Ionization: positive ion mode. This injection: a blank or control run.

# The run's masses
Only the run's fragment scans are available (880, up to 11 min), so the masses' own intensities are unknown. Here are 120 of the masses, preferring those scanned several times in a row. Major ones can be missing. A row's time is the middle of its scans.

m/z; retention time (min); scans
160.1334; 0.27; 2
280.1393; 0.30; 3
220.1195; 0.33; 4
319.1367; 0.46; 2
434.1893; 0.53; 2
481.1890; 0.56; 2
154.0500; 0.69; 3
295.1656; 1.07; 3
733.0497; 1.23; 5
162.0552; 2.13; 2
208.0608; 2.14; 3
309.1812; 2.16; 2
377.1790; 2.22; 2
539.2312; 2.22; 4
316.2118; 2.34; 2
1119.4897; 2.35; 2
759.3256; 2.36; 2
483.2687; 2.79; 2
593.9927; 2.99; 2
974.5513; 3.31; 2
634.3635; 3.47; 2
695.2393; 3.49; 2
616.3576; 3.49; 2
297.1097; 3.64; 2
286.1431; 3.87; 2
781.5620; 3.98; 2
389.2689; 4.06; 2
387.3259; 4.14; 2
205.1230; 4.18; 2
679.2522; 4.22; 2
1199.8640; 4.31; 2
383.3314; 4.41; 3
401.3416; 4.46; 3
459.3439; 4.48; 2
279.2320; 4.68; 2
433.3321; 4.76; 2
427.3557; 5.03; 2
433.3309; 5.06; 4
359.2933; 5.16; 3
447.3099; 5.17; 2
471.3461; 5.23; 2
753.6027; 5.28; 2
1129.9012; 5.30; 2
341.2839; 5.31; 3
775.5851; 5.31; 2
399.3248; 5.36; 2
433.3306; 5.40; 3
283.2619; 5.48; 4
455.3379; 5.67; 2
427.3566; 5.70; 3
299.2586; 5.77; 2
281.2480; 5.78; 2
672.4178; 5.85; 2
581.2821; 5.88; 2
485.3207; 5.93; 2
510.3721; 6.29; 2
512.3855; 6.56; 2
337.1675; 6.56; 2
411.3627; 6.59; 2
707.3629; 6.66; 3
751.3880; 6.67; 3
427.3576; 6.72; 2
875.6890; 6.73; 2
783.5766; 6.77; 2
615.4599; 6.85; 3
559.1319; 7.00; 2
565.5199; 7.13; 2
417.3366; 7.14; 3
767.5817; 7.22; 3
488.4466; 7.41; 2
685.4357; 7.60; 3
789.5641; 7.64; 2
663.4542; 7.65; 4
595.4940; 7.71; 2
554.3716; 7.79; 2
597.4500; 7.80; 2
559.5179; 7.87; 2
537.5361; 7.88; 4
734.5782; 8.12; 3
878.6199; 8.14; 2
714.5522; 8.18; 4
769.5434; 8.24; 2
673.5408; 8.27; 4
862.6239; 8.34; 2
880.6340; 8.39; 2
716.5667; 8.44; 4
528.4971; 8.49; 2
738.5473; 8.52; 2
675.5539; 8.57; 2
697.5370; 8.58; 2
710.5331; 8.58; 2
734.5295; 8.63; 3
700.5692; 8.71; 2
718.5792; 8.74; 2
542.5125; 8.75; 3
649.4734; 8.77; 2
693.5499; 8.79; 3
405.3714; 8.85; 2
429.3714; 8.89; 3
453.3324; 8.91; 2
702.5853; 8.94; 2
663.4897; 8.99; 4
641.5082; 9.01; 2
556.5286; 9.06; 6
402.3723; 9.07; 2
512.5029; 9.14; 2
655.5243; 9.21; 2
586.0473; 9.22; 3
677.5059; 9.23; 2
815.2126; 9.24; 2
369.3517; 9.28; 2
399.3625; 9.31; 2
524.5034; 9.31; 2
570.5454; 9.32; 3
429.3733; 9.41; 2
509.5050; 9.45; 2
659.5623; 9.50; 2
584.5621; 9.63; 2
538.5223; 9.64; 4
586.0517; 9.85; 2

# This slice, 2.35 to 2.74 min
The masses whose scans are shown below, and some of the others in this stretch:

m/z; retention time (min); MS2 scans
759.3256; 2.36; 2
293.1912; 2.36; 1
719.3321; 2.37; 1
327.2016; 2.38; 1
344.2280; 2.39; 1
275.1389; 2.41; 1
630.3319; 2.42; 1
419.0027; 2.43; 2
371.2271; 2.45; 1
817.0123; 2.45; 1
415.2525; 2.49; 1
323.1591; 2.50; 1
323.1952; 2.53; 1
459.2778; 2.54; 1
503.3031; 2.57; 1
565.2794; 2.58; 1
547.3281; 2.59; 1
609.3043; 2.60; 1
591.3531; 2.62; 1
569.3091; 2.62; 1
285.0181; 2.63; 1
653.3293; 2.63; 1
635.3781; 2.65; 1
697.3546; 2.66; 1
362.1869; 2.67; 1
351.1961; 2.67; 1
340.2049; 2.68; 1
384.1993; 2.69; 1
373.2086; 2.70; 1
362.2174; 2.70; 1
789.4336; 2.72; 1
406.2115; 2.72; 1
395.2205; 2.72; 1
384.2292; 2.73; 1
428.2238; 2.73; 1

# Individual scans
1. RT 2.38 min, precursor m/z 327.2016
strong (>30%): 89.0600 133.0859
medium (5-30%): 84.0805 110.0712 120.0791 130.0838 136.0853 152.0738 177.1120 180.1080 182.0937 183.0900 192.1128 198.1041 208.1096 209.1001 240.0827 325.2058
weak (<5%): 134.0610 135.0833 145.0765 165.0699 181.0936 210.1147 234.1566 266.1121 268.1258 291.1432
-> [M+H]+ of C14H30O8; best candidate, uncertain: heptaethylene glycol, OCCOCCOCCOCCOCCOCCOCCO.
Annotated peaks: 177.1120 C8H17O4+ (loss of C6H14O4); 133.0859 C6H13O3+ (loss of C8H18O5); 89.0600 C4H9O2+
Ranked candidates for C14H30O8 [M+H]+: heptaethylene glycol, OCCOCCOCCOCCOCCOCCOCCO (0.58); other (0.42)

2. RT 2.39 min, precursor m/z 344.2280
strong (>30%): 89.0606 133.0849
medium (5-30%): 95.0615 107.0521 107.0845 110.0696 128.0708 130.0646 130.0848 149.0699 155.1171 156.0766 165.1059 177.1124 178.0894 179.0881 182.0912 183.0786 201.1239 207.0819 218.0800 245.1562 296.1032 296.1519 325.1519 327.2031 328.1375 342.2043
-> Appears at about the same time as scan 1, and the two masses fit one molecule, C14H30O8, as [M+H]+ there and [M+NH4]+ here. So this ion is probably C14H34NO8+.

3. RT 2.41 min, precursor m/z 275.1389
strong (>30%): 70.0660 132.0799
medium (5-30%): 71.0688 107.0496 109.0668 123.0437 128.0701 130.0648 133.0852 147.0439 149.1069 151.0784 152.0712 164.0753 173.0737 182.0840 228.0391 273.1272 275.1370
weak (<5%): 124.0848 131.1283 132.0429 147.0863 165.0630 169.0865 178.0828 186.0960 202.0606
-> Best ion formula, uncertain: C15H19N2O3+.
Annotated peaks: 275.1370 precursor; 169.0865 C9H13O3+ (loss of C6H6N2); 152.0712 C8H10NO2+ (loss of C7H9NO); 149.1069 C9H13N2+ (loss of C6H6O3); 147.0439 C9H7O2+ (loss of C6H12N2O); 132.0799 C9H10N+ (loss of C6H9NO3); 130.0648 C9H8N+ (loss of C6H11NO3); 128.0701 C6H10NO2+ (loss of C9H9NO); 123.0437 C7H7O2+ (loss of C8H12N2O); 107.0496 C7H7O+ (loss of C8H12N2O2); 70.0660 C4H8N+

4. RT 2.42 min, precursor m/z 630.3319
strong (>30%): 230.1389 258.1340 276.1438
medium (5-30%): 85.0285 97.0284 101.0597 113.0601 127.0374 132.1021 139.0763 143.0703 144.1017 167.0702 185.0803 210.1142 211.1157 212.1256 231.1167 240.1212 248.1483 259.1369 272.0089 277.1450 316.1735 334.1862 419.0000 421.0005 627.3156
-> Small ions: 85.0285 C4H5O2+. Ranked ion formulas (unconfirmed): C27H52NO15+, score 0.27.

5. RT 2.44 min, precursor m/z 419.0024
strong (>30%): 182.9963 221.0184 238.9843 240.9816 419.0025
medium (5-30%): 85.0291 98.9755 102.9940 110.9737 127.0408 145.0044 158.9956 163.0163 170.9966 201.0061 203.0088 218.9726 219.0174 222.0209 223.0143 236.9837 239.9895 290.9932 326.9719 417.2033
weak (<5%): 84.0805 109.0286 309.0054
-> [M+Na]+ of C12H19Cl3O8; probably Sucralose, OCC1OC(OC2(CCl)OC(CCl)C(O)C2O)C(O)C(O)C1Cl or a near isomer. Class: Organooxygen compounds.
Annotated peaks: 419.0025 precursor; 309.0054 C9H16Cl3O5+ (loss of C3H3NaO3); 290.9932 C9H14Cl3O4+ (loss of C3H5NaO4); 240.9816 C11H7Cl2O2+; 238.9843 C6H10Cl2NaO4+ (loss of C6H9ClO4); 221.0184 C6H11ClNaO5+ (loss of C6H8Cl2O3); 109.0286 C6H5O2+; 102.9940 C4H4ClO+; 98.9755 C2H5Cl2+; 85.0291 C4H5O2+
Ranked candidates for C12H19Cl3O8 [M+Na]+: Sucralose, OCC1OC(OC2(CCl)OC(CCl)C(O)C2O)C(O)C(O)C1Cl (0.31); OC1C(CCl)OC(OC2(CCl)OC(CCl)C(O)C2O)C(O)C1O (0.18); OCC1OC(CCl)(OC2OC(CCl)C(Cl)C(O)C2O)C(O)C1O (0.12); OCC1(OC2OC(CCl)C(Cl)C(O)C2O)OC(CCl)C(O)C1O (0.11); CC1(OC2OC(CO)C(Cl)C(O)C2O)OC(C(Cl)Cl)C(O)C1O (0.08); other (0.20)

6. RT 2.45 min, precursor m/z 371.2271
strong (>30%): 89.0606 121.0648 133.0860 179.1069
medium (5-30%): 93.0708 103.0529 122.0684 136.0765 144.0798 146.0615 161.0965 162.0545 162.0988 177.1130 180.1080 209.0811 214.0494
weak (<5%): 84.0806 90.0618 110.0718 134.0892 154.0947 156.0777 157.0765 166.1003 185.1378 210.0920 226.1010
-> [M+H]+ of C16H34O9; best candidate, uncertain: Octaethylene glycol, OCCOCCOCCOCCOCCOCCOCCOCCO.
Annotated peaks: 179.1069 C11H15O2+; 177.1130 C8H17O4+ (loss of C8H18O5); 161.0965 C11H13O+; 133.0860 C6H13O3+; 121.0648 C8H9O+; 103.0529 C8H7+; 93.0708 C7H9+; 89.0606 C4H9O2+
Ranked candidates for C16H34O9 [M+H]+: Octaethylene glycol, OCCOCCOCCOCCOCCOCCOCCOCCO (0.67); other (0.33)

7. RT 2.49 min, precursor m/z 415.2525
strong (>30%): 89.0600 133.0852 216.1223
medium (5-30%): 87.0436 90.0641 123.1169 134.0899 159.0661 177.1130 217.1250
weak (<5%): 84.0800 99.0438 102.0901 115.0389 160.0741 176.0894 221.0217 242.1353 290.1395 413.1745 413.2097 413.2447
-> Likely Nonaethylene glycol, OCCOCCOCCOCCOCCOCCOCCOCCOCCO (C18H38O10, [M+H]+). Class: Organooxygen compounds.
Annotated peaks: 177.1130 C8H17O4+ (*CCOCCOCCOCCO); 159.0661 C7H11O4+; 133.0852 C6H13O3+ (*CCOCCOCCO); 123.1169 C9H15+; 89.0600 C4H9O2+ (*CCOCCO); 87.0436 C4H7O2+
Ranked candidates for C18H38O10 [M+H]+: Nonaethylene glycol, OCCOCCOCCOCCOCCOCCOCCOCCOCCO (0.85); other (0.15)

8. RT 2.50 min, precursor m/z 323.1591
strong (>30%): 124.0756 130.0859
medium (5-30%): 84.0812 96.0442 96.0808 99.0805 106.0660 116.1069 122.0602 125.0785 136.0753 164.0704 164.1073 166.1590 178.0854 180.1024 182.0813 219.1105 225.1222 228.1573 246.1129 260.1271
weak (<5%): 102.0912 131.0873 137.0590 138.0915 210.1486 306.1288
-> Ion formula C16H23N2O5+; adduct and structure open. This scan alone may not settle the call.
Annotated peaks: 260.1271 C15H18NO3+ (loss of CH5NO2); 246.1129 C14H16NO3+ (loss of C2H7NO2); 225.1222 C11H17N2O3+ (loss of C5H6O2); 210.1486 C12H20NO2+ (loss of C4H3NO3); 182.0813 C9H12NO3+ (loss of C7H11NO2); 180.1024 C10H14NO2+ (loss of C6H9NO3); 178.0854 C10H12NO2+ (loss of C6H11NO3); 166.1590 C11H20N+ (loss of C5H3NO5); 164.1073 C10H14NO+ (loss of C6H9NO4); 164.0704 C9H10NO2+ (loss of C7H13NO3); 138.0915 C8H12NO+ (loss of C8H11NO4); 137.0590 C8H9O2+ (loss of C8H14N2O3); 136.0753 C8H10NO+ (loss of C8H13NO4); 130.0859 C6H12NO2+ (loss of C10H11NO3); 124.0756 C7H10NO+ (loss of C9H13NO4); 122.0602 C7H8NO+; 116.1069 C6H14NO+; 106.0660 C7H8N+; 102.0912 C5H12NO+; 99.0805 C6H11O+; 96.0808 C6H10N+; 96.0442 C5H6NO+; 84.0812 C5H10N+

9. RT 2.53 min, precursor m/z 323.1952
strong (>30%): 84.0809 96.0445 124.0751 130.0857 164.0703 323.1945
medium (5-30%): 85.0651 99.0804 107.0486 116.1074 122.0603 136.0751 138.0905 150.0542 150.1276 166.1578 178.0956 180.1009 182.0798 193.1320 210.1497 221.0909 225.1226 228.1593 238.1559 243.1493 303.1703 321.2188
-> Small ions: 150.1276 C10H16N+, 84.0809 C5H10N+. Often a marker: 84.0809 (lysine or pipecolate immonium); isomers are possible. Ranked ion formulas (unconfirmed): C17H27N2O4+, score 0.25.

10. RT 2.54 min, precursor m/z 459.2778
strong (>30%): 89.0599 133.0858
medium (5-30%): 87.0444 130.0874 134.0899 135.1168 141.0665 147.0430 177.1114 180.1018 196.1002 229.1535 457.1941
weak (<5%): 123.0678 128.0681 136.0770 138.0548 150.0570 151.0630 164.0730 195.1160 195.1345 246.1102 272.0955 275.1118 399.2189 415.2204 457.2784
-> Likely decaethylene glycol, OCCOCCOCCOCCOCCOCCOCCOCCOCCOCCO (C20H42O11, [M+H]+). Class: Organooxygen compounds.
Annotated peaks: 177.1114 C8H17O4+ (*CCOCCOCCOCCO); 147.0430 C9H7O2+; 135.1168 C10H15+; 133.0858 C6H13O3+ (*CCOCCOCCO); 89.0599 C4H9O2+ (*CCOCCO); 87.0444 C4H7O2+
Ranked candidates for C20H42O11 [M+H]+: decaethylene glycol, OCCOCCOCCOCCOCCOCCOCCOCCOCCOCCO (0.81); other (0.19)

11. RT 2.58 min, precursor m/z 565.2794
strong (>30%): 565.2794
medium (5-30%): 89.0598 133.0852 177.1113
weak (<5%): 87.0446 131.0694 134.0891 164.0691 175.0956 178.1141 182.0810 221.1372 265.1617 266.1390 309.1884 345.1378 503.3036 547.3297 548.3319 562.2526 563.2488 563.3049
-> Best ion formula, uncertain: C24H46NaO13+. This ion alone may not settle the call.
Annotated peaks: 565.2794 precursor; 221.1372 C10H21O5+; 177.1113 C8H17O4+; 175.0956 C8H15O4+; 133.0852 C6H13O3+; 131.0694 C6H11O3+; 89.0598 C4H9O2+; 87.0446 C4H7O2+

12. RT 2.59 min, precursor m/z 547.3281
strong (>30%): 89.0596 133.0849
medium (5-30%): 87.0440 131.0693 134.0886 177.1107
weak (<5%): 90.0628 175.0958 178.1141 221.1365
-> Likely dodecaethylene glycol, OCCOCCOCCOCCOCCOCCOCCOCCOCCOCCOCCOCCO (C24H50O13, [M+H]+). Class: Organooxygen compounds.
Annotated peaks: 221.1365 C10H21O5+ (*CCOCCOCCOCCOCCO); 177.1107 C8H17O4+ (*CCOCCOCCOCCO); 133.0849 C6H13O3+ (*CCOCCOCCO); 131.0693 C6H11O3+; 89.0596 C4H9O2+ (*CCOCCO); 87.0440 C4H7O2+
Ranked candidates for C24H50O13 [M+H]+: dodecaethylene glycol, OCCOCCOCCOCCOCCOCCOCCOCCOCCOCCOCCOCCO (0.83); other (0.17)

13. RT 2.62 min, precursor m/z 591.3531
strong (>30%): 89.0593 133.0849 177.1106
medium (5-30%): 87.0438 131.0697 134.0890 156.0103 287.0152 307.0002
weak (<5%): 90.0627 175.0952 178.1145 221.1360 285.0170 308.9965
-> [M+H]+, C26H54O14, C(COCCOCCOCCOCCOCCOCCOCCOCCOCCOCCO)OCCOCCO, HO-PEG13-OH [level 2].
Annotated peaks: 177.1106 C8H17O4+ (*CCOCCOCCOCCO); 175.0952 C8H15O4+; 133.0849 C6H13O3+ (*CCOCCOCCO); 131.0697 C6H11O3+; 89.0593 C4H9O2+ (*CCOCCO); 87.0438 C4H7O2+

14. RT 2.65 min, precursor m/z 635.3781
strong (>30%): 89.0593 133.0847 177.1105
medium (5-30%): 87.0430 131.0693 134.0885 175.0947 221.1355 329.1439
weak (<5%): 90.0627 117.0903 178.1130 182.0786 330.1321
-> Small ions: 89.0593 C4H9O2+, 87.0430 C4H7O2+. Often a marker: 89.0593 (polyethylene glycol unit); isomers are possible.

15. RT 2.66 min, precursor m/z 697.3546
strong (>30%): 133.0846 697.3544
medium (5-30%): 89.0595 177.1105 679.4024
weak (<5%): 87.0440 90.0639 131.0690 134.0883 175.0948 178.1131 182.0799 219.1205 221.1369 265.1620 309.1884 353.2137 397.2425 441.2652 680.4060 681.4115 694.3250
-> Small ions: 89.0595 C4H9O2+, 87.0440 C4H7O2+. Often a marker: 89.0595 (polyethylene glycol unit); isomers are possible.

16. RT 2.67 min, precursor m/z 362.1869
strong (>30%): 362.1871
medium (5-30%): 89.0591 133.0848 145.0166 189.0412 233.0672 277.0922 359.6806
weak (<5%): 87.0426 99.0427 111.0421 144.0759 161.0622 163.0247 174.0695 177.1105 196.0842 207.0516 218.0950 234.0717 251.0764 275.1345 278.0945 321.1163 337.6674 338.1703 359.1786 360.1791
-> Small ions: 144.0759 C5H10N3O2+, 89.0591 C4H9O2+. Often a marker: 89.0591 (polyethylene glycol unit); isomers are possible.

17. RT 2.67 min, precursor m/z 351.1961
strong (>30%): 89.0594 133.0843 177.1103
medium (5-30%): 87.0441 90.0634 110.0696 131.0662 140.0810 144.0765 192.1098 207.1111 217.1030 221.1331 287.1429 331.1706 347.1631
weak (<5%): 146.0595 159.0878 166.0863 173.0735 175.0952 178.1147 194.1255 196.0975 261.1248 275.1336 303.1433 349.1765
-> Small ions: 89.0594 C4H9O2+, 87.0441 C4H7O2+. Often a marker: 89.0594 (polyethylene glycol unit); isomers are possible.

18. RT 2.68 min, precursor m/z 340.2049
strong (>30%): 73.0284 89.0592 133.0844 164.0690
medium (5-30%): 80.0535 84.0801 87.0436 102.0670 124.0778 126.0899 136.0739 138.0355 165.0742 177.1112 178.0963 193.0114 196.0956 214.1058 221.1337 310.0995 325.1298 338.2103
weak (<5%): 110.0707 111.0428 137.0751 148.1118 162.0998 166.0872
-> Small ions: 89.0592 C4H9O2+, 87.0436 C4H7O2+, 84.0801 C5H10N+, 73.0284 C3H5O2+. Often a marker: 89.0592 (polyethylene glycol unit); isomers are possible.

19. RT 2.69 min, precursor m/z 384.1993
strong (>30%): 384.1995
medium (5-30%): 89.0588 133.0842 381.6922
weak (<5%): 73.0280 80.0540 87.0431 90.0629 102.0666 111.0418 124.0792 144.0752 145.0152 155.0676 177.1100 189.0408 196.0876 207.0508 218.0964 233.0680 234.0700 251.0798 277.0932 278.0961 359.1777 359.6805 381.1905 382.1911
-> Small ions: 89.0588 C4H9O2+, 87.0431 C4H7O2+, 73.0280 C3H5O2+. Often a marker: 89.0588 (polyethylene glycol unit); isomers are possible.

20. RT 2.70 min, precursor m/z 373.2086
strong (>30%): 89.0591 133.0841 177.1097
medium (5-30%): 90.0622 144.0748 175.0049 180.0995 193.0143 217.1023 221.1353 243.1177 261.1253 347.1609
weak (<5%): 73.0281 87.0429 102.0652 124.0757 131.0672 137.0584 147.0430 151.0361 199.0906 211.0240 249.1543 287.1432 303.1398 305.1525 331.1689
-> Reads as magnesium adduct ion (MgC17H35NO4S+).

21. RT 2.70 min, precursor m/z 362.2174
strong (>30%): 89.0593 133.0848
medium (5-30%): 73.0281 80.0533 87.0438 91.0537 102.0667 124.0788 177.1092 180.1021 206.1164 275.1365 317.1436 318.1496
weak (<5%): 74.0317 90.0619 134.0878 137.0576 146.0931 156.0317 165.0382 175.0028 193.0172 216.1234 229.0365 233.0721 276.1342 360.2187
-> Ranked ion formulas (unconfirmed): C17H32NO7+, score 0.52. Under C17H32NO7+: peaks explained: 180.1021 C10H14NO2+, 133.0848 C6H13O3+, 91.0537 C7H7+, 89.0593 C4H9O2+, 87.0438 C4H7O2+, 73.0281 C3H5O2+.

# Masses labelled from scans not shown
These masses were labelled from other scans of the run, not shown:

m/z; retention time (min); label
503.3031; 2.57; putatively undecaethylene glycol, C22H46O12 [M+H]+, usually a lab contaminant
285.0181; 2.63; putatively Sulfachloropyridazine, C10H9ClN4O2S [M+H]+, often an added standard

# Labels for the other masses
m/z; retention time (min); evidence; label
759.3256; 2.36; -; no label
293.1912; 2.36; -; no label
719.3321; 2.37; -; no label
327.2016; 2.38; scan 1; tentatively heptaethylene glycol, C14H30O8 [M+H]+, usually a lab contaminant
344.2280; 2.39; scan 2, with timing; probably [M+NH4]+ of the molecule that gives 327.2016 (tentatively heptaethylene glycol), usually a lab contaminant
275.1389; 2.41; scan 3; tentatively C15H19N2O3+
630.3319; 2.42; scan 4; no label
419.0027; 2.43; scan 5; likely Sucralose or an isomer, C12H19Cl3O8 [M+Na]+
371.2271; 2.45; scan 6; tentatively Octaethylene glycol, C16H34O9 [M+H]+, usually a lab contaminant
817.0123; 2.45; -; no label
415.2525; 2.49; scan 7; likely Nonaethylene glycol, C18H38O10 [M+H]+, usually a lab contaminant
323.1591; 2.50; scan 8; probably C16H23N2O5+
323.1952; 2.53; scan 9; no label
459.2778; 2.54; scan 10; likely decaethylene glycol, C20H42O11 [M+H]+, usually a lab contaminant
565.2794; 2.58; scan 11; tentatively C24H46NaO13+
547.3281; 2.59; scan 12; likely dodecaethylene glycol, C24H50O13 [M+H]+, usually a lab contaminant
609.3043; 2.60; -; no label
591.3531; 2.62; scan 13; putatively HO-PEG13-OH, C26H54O14 [M+H]+, usually a lab contaminant
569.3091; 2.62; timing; probably [M+Na]+ of the molecule that gives 547.3281 (likely dodecaethylene glycol), usually a lab contaminant
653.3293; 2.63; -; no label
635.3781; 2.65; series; probably an ethoxylated polymer, in a series 44.026 Da apart in neutral mass
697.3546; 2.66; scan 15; no label
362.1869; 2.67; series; probably an ethoxylated polymer, in a series 44.026 Da apart in neutral mass
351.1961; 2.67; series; probably an ethoxylated polymer, in a series 44.026 Da apart in neutral mass
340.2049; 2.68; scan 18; no label
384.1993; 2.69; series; probably an ethoxylated polymer, in a series 44.026 Da apart in neutral mass
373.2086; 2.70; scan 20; probably a magnesium adduct ion, in a PEG-type series, so probably a contaminant
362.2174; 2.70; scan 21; no label
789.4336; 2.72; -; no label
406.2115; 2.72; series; probably an ethoxylated polymer, in a series 44.026 Da apart in neutral mass
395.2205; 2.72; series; probably an ethoxylated polymer, in a series 44.026 Da apart in neutral mass
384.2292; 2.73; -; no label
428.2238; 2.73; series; probably an ethoxylated polymer, in a series 44.026 Da apart in neutral mass

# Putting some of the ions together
- At 2.38 min, 2 masses probably come from one molecule, tentatively heptaethylene glycol (C14H30O8), usually a lab contaminant: 327.2016 [M+H]+ and 344.2280 [M+NH4]+.
- At 2.59 min, 2 masses probably come from one molecule, likely dodecaethylene glycol (C24H50O13), usually a lab contaminant: 547.3281 [M+H]+ and 569.3091 [M+Na]+.